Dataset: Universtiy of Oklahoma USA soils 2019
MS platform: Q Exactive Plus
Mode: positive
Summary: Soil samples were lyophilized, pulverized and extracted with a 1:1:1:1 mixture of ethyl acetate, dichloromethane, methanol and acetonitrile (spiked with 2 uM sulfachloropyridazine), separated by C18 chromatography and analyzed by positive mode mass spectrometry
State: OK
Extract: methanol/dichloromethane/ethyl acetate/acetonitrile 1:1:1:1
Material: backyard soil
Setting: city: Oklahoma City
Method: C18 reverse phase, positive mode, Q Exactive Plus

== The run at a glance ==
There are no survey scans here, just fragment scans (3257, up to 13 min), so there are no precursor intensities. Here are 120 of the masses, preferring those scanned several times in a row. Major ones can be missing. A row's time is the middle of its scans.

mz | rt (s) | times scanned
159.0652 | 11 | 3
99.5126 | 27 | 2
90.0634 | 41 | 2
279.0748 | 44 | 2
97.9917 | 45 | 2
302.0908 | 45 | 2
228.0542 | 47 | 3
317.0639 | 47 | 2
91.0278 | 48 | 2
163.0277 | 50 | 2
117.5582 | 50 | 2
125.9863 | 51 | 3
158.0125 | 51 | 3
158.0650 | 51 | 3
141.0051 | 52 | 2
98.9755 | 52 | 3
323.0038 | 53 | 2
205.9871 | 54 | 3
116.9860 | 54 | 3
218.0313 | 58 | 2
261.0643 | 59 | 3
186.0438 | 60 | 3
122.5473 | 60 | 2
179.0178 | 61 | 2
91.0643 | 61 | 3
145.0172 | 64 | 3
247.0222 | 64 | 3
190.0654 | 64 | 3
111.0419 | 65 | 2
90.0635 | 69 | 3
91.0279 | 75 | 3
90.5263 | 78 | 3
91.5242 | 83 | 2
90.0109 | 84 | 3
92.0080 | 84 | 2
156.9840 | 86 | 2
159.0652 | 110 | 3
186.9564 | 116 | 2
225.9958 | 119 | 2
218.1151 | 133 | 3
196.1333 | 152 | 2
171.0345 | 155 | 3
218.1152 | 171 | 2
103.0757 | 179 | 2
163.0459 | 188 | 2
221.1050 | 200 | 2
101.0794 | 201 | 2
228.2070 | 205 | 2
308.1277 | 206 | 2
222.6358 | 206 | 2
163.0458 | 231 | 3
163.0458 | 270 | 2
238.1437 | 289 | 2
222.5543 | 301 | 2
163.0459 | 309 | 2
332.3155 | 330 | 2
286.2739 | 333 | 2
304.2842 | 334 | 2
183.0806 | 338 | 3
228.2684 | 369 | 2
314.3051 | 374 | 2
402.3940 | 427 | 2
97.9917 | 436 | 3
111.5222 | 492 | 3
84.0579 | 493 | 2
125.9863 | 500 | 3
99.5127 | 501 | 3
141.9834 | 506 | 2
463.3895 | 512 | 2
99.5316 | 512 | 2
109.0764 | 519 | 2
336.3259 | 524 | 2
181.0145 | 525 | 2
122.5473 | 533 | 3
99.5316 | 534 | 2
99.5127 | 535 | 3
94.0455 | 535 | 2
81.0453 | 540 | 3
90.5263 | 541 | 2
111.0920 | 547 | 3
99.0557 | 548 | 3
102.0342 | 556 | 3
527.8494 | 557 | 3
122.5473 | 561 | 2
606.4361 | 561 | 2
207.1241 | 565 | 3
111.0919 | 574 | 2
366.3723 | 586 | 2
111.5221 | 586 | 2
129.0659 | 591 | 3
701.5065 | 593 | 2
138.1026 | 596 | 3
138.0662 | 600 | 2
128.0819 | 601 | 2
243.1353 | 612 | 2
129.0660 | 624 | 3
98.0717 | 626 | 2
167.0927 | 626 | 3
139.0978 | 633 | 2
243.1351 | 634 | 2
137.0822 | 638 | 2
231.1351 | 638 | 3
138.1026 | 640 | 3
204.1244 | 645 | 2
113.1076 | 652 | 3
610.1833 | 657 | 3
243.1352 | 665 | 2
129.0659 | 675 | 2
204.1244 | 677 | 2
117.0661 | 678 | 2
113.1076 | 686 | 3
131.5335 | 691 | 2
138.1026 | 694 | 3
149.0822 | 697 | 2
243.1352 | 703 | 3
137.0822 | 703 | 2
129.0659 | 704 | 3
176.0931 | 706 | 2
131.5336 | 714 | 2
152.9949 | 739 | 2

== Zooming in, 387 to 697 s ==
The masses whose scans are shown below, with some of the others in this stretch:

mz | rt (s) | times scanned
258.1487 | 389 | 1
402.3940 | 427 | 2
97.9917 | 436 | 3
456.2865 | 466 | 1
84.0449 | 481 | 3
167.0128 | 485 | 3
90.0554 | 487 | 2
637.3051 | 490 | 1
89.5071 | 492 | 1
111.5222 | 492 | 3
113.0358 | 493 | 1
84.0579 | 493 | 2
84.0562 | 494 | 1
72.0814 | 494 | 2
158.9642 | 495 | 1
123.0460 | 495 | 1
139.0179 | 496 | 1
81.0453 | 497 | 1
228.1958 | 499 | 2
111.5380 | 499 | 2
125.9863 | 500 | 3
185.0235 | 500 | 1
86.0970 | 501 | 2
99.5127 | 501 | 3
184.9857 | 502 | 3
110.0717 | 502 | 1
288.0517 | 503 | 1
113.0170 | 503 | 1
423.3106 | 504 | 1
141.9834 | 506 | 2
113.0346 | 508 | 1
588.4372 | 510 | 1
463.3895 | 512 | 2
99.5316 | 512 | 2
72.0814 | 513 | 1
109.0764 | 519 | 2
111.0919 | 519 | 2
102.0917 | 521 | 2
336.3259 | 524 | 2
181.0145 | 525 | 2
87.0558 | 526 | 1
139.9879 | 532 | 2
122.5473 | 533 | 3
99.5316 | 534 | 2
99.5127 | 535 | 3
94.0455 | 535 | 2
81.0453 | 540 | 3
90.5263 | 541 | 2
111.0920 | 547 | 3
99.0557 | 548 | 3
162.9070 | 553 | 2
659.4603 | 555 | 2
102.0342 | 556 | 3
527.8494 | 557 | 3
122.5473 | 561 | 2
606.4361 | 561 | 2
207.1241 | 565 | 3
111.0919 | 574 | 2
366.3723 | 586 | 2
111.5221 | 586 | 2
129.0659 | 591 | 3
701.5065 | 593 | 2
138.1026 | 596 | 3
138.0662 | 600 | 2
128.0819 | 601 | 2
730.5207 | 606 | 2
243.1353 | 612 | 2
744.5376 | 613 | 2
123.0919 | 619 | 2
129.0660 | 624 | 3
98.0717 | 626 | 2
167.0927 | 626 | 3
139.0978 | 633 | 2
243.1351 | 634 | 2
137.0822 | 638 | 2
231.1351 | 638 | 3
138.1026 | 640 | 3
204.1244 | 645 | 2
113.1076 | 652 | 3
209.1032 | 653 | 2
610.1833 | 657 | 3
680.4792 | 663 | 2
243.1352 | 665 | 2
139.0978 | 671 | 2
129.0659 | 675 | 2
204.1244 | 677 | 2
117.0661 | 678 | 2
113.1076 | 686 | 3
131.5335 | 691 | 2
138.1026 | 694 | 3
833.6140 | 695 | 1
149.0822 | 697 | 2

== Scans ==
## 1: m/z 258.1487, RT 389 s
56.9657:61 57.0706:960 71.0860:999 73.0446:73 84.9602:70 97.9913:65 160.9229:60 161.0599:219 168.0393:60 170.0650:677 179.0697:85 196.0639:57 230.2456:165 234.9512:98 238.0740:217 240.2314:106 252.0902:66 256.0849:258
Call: Best ion formula, uncertain: C16H20NO2+.
Assigned peaks:
57.0706 = C4H9+
71.0860 = C5H11+
161.0599 = C10H9O2+

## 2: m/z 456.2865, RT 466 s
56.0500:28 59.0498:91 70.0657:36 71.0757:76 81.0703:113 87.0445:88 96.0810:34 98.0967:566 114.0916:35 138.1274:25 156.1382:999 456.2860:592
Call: Formula candidates: C26H38N3O4+ 0.22. Low-mass fragments fit 98.0967 C6H12N+, 87.0445 C4H7O2+, 81.0703 C6H9+, 59.0498 C3H7O+.

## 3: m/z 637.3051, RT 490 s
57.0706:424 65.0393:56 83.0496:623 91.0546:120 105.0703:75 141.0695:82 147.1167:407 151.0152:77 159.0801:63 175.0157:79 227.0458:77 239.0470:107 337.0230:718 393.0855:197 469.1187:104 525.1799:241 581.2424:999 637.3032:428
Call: Best ion formula, uncertain: C33H51O8P2+.
Candidates for C33H50O8P2 [M+H]+, with the chance of each:
CC(C)(C)c1ccc(OP2(=O)OCC3(CO2)COP(=O)(Oc2ccc(C(C)(C)C)cc2C(C)(C)C)OC3)c(C(C)(C)C)c1 (0.49)
none of these (0.51)
Assigned peaks:
57.0706 = C4H9+
65.0393 = C5H5+
83.0496 = C5H7O+
91.0546 = C7H7+
105.0703 = C8H9+
141.0695 = C11H9+
147.1167 = C11H15+
151.0152 = C4H8O4P+
159.0801 = C11H11O+
175.0157 = C6H8O4P+
227.0458 = C10H12O4P+
239.0470 = C11H12O4P+
393.0855 = C15H23O8P2+
469.1187 = C21H27O8P2+
525.1799 = C25H35O8P2+
581.2424 = C29H43O8P2+
637.3032 = precursor

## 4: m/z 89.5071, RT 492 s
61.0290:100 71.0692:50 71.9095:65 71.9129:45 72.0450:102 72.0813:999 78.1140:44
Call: Not annotated.

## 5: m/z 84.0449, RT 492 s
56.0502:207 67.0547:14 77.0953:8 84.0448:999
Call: Likely formula C4H5NO ([M+H]+, ion C4H6NO+). A better scan would help confirm this.
Assigned peaks:
56.0502 = C3H6N+
84.0448 = precursor

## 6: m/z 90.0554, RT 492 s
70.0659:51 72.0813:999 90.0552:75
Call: Ion formula C3H8NO2+; adduct and structure open. Some main peaks are unassigned, so the spectrum may be mixed.

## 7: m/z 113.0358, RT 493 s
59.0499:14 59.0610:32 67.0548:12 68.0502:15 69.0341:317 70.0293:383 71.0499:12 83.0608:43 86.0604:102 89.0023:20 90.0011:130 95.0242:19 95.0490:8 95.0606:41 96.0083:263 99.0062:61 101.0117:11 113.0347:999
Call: Losses from the precursor: NH3 to 96.0083, HNCO to 70.0293. Low-mass fragments fit 96.0083 C4H2NO2+, 70.0293 C3H4NO+, 69.0341 C4H5O+.

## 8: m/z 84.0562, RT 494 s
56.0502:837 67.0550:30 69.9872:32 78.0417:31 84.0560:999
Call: Best ion formula, uncertain: C3H6N3+. A better scan would help confirm this.

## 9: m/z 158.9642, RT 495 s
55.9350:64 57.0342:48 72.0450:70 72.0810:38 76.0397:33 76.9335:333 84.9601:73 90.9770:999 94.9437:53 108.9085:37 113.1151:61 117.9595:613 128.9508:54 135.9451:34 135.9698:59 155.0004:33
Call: Likely salt cluster ion.

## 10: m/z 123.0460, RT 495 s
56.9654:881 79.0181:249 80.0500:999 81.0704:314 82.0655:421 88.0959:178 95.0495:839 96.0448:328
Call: Low-mass fragments fit 79.0181 C5H3O+.

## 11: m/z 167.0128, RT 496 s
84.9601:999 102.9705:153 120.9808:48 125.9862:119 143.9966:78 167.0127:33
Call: Probably not a sample metabolite as such: calcium adduct ion, CaC5H7N2O2+.

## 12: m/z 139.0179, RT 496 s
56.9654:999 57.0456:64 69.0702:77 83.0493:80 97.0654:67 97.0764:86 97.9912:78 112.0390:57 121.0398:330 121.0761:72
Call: Probably not a sample metabolite as such: calcium adduct ion, CaC4H7N2O+. A better scan would help confirm this.

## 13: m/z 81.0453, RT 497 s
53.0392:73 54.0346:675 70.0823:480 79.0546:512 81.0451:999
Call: Ion formula C4H5N2+; adduct and structure open. A better scan would help confirm this.

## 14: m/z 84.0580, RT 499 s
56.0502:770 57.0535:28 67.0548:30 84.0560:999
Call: Likely formula C3H5N3 ([M+H]+, ion C3H6N3+).

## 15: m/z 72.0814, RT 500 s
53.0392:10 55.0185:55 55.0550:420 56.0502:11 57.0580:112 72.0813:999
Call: Best ion formula, uncertain: C4H10N+.
Assigned peaks:
55.0550 = C4H7+
72.0813 = precursor

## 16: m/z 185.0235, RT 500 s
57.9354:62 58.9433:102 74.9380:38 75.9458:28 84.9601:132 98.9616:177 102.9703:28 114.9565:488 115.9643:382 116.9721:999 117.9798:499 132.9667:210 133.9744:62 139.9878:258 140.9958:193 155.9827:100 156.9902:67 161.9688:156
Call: Likely inorganic or metal-containing ion.

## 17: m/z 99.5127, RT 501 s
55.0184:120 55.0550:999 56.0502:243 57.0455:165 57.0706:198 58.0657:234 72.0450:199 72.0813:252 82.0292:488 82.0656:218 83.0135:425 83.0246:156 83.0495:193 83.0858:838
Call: Not annotated.

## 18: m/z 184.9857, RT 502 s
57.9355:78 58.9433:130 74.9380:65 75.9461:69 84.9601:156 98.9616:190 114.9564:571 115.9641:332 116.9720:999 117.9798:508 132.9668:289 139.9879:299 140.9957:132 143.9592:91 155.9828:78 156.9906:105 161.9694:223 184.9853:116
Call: Likely inorganic or metal-containing ion.

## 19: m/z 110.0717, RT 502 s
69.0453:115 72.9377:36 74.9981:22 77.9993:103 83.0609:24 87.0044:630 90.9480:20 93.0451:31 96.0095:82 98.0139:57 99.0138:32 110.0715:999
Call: Likely formula C5H7N3 ([M+H]+, ion C5H8N3+).

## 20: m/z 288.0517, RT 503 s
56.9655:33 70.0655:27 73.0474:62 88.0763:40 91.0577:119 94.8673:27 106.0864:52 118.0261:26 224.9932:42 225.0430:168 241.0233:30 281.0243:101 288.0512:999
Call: Probably not a sample metabolite as such: magnesium adduct ion, MgC10H16O6S+.

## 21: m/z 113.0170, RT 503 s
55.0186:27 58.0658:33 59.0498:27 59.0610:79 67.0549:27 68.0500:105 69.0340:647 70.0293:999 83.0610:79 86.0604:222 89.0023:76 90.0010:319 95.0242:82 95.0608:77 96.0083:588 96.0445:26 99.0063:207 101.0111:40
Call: Unassigned.

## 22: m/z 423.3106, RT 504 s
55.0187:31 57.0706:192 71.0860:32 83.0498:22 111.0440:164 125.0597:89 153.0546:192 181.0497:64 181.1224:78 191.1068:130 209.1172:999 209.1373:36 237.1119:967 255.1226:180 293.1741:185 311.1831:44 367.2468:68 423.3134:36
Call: Likely formula C25H42O5 ([M+H]+, ion C25H43O5+).
Assigned peaks:
57.0706 = C4H9+
111.0440 = C6H7O2+
125.0597 = C7H9O2+
153.0546 = C8H9O3+
181.0497 = C9H9O4+
181.1224 = C11H17O2+
191.1068 = C12H15O2+
209.1172 = C12H17O3+
237.1119 = C13H17O4+
255.1226 = C13H19O5+
293.1741 = C17H25O4+
367.2468 = C21H35O5+
423.3134 = precursor

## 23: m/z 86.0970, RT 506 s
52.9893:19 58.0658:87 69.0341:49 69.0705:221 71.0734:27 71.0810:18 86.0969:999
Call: Likely formula C5H11N ([M+H]+, ion C5H12N+).
Candidates for C5H11N [M+H]+, with the chance of each:
Piperidine, C1CCNCC1 (0.40)
3-methylbutan-1-imine, CC(C)CC=N (0.10)
2-methylbutan-1-imine, CCC(C)C=N (0.04)
none of these (0.46)
Assigned peaks:
58.0658 = C3H8N+
69.0705 = C5H9+
86.0969 = precursor

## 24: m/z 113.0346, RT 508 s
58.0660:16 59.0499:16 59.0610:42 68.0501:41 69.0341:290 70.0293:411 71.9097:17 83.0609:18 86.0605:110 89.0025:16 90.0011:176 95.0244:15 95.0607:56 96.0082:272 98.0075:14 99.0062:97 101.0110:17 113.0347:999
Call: Tentatively Uracil, O=c1cc[nH]c(=O)[nH]1 (C4H4N2O2, [M+H]+).

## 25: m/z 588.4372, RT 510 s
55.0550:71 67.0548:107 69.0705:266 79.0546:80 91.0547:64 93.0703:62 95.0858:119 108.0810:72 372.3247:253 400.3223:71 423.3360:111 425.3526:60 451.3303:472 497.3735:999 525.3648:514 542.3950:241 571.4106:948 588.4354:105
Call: Best ion formula, uncertain: C34H58N3O5+.
Assigned peaks:
55.0550 = C4H7+
67.0548 = C5H7+
69.0705 = C5H9+
79.0546 = C6H7+
91.0547 = C7H7+
93.0703 = C7H9+
95.0858 = C7H11+
108.0810 = C7H10N+
400.3223 = C26H42NO2+
423.3360 = C28H43N2O+
425.3526 = C28H45N2O+
451.3303 = C26H45NO5+•
497.3735 = C31H49N2O3+
542.3950 = C32H52N3O4+
571.4106 = C34H55N2O5+
588.4354 = precursor

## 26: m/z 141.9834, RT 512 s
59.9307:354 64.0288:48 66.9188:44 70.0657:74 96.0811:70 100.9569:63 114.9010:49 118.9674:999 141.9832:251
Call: Likely inorganic or metal-containing ion. A better scan would help confirm this.

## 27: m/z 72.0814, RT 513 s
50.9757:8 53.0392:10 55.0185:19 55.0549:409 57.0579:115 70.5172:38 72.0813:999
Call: Best ion formula, uncertain: C4H10N+.
Assigned peaks:
55.0549 = C4H7+
72.0813 = precursor

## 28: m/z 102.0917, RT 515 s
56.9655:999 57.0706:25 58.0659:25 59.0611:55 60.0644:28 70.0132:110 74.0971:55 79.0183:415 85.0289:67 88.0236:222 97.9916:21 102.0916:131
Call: Best ion formula, uncertain: C5H12NO+. May be an in-source fragment. Some main peaks are unassigned, so the spectrum may be mixed.

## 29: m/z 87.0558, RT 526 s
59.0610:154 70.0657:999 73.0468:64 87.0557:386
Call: Best ion formula, uncertain: C3H7N2O+. A better scan would help confirm this.

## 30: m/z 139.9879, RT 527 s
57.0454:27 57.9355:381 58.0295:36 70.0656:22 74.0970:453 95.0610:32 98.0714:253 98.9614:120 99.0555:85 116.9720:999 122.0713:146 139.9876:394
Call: Likely inorganic or metal-containing ion. A better scan would help confirm this.

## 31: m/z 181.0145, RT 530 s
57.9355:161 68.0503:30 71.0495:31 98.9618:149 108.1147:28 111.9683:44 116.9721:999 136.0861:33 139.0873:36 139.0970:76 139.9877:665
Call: Likely inorganic or metal-containing ion.

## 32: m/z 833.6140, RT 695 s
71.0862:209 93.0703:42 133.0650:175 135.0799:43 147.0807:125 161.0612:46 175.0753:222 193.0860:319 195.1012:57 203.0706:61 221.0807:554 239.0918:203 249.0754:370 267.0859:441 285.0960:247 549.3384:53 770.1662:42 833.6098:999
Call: Low-mass fragments fit 93.0703 C7H9+, 71.0862 C5H11+.

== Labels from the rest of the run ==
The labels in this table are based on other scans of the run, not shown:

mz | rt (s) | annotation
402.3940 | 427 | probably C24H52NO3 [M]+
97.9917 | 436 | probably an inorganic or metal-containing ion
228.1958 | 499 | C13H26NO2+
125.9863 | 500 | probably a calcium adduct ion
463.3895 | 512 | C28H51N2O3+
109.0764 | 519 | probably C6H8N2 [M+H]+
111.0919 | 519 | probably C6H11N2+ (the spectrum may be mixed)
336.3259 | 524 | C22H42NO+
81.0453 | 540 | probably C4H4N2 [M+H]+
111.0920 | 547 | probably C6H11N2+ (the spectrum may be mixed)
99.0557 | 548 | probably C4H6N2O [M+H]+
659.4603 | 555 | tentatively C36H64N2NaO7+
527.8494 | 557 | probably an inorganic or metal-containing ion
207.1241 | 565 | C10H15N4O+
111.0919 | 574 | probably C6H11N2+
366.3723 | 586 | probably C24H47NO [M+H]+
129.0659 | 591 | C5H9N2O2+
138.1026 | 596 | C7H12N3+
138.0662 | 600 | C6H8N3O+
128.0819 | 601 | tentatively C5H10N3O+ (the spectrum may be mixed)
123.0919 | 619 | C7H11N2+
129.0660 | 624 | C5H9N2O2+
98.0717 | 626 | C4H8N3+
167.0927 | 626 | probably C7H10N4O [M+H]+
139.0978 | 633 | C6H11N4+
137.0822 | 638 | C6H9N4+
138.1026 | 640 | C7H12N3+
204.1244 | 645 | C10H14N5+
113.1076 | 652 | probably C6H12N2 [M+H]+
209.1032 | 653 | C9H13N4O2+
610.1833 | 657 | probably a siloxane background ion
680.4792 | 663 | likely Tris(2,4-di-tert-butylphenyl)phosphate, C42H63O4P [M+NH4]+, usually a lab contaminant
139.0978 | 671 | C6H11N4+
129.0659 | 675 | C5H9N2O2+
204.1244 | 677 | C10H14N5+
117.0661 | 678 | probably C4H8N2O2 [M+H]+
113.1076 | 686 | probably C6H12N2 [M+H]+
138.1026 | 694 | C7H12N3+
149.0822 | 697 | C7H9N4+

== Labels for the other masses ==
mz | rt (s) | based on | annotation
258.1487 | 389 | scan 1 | tentatively C16H20NO2+
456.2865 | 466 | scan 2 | unlabelled
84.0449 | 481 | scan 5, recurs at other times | probably C4H5NO [M+H]+ (perhaps background, or a peak's tail)
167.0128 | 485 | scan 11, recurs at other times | probably a calcium adduct ion (perhaps background, or a peak's tail)
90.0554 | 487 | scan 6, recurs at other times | probably C3H8NO2+ (the spectrum may be mixed) (perhaps background, or a peak's tail)
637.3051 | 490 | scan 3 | tentatively C33H51O8P2+
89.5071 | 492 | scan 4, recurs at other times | unlabelled (perhaps background, or a peak's tail)
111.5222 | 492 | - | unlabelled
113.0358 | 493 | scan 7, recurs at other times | unlabelled (perhaps background, or a peak's tail)
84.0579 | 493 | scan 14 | probably C3H5N3 [M+H]+
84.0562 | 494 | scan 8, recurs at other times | tentatively C3H6N3+ (perhaps background, or a peak's tail)
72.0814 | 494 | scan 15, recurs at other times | tentatively C4H10N+ (perhaps background, or a peak's tail)
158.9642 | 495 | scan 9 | probably a salt cluster ion
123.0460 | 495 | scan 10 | unlabelled
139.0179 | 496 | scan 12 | probably a calcium adduct ion
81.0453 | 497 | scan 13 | probably C4H5N2+
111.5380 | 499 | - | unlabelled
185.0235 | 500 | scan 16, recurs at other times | probably an inorganic or metal-containing ion (perhaps background, or a peak's tail)
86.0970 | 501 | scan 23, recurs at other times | probably C5H11N [M+H]+ (perhaps background, or a peak's tail)
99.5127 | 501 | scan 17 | unlabelled
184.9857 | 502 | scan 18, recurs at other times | probably an inorganic or metal-containing ion (perhaps background, or a peak's tail)
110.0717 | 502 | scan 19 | probably C5H7N3 [M+H]+
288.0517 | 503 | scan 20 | probably a magnesium adduct ion
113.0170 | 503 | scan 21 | unlabelled
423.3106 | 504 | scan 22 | probably C25H42O5 [M+H]+
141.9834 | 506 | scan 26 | probably an inorganic or metal-containing ion
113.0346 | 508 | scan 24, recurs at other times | tentatively Uracil, C4H4N2O2 [M+H]+ (perhaps background, or a peak's tail)
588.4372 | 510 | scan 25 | tentatively C34H58N3O5+
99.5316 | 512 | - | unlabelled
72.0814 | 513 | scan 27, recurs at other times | tentatively C4H10N+ (perhaps background, or a peak's tail)
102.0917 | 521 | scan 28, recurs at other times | tentatively C5H12NO+ (the spectrum may be mixed) (perhaps background, or a peak's tail)
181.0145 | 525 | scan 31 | probably an inorganic or metal-containing ion
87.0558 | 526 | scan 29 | tentatively C3H7N2O+
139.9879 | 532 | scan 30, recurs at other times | probably an inorganic or metal-containing ion (perhaps background, or a peak's tail)
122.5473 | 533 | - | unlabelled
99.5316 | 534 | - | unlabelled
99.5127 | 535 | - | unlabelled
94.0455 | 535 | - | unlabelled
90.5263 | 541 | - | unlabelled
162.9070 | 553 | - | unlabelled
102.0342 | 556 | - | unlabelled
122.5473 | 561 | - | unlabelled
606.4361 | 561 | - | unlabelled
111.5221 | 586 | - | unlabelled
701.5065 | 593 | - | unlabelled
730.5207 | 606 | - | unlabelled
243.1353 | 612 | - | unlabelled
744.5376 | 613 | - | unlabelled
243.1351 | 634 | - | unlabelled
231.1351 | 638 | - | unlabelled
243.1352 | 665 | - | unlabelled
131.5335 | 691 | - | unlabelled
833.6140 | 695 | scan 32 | unlabelled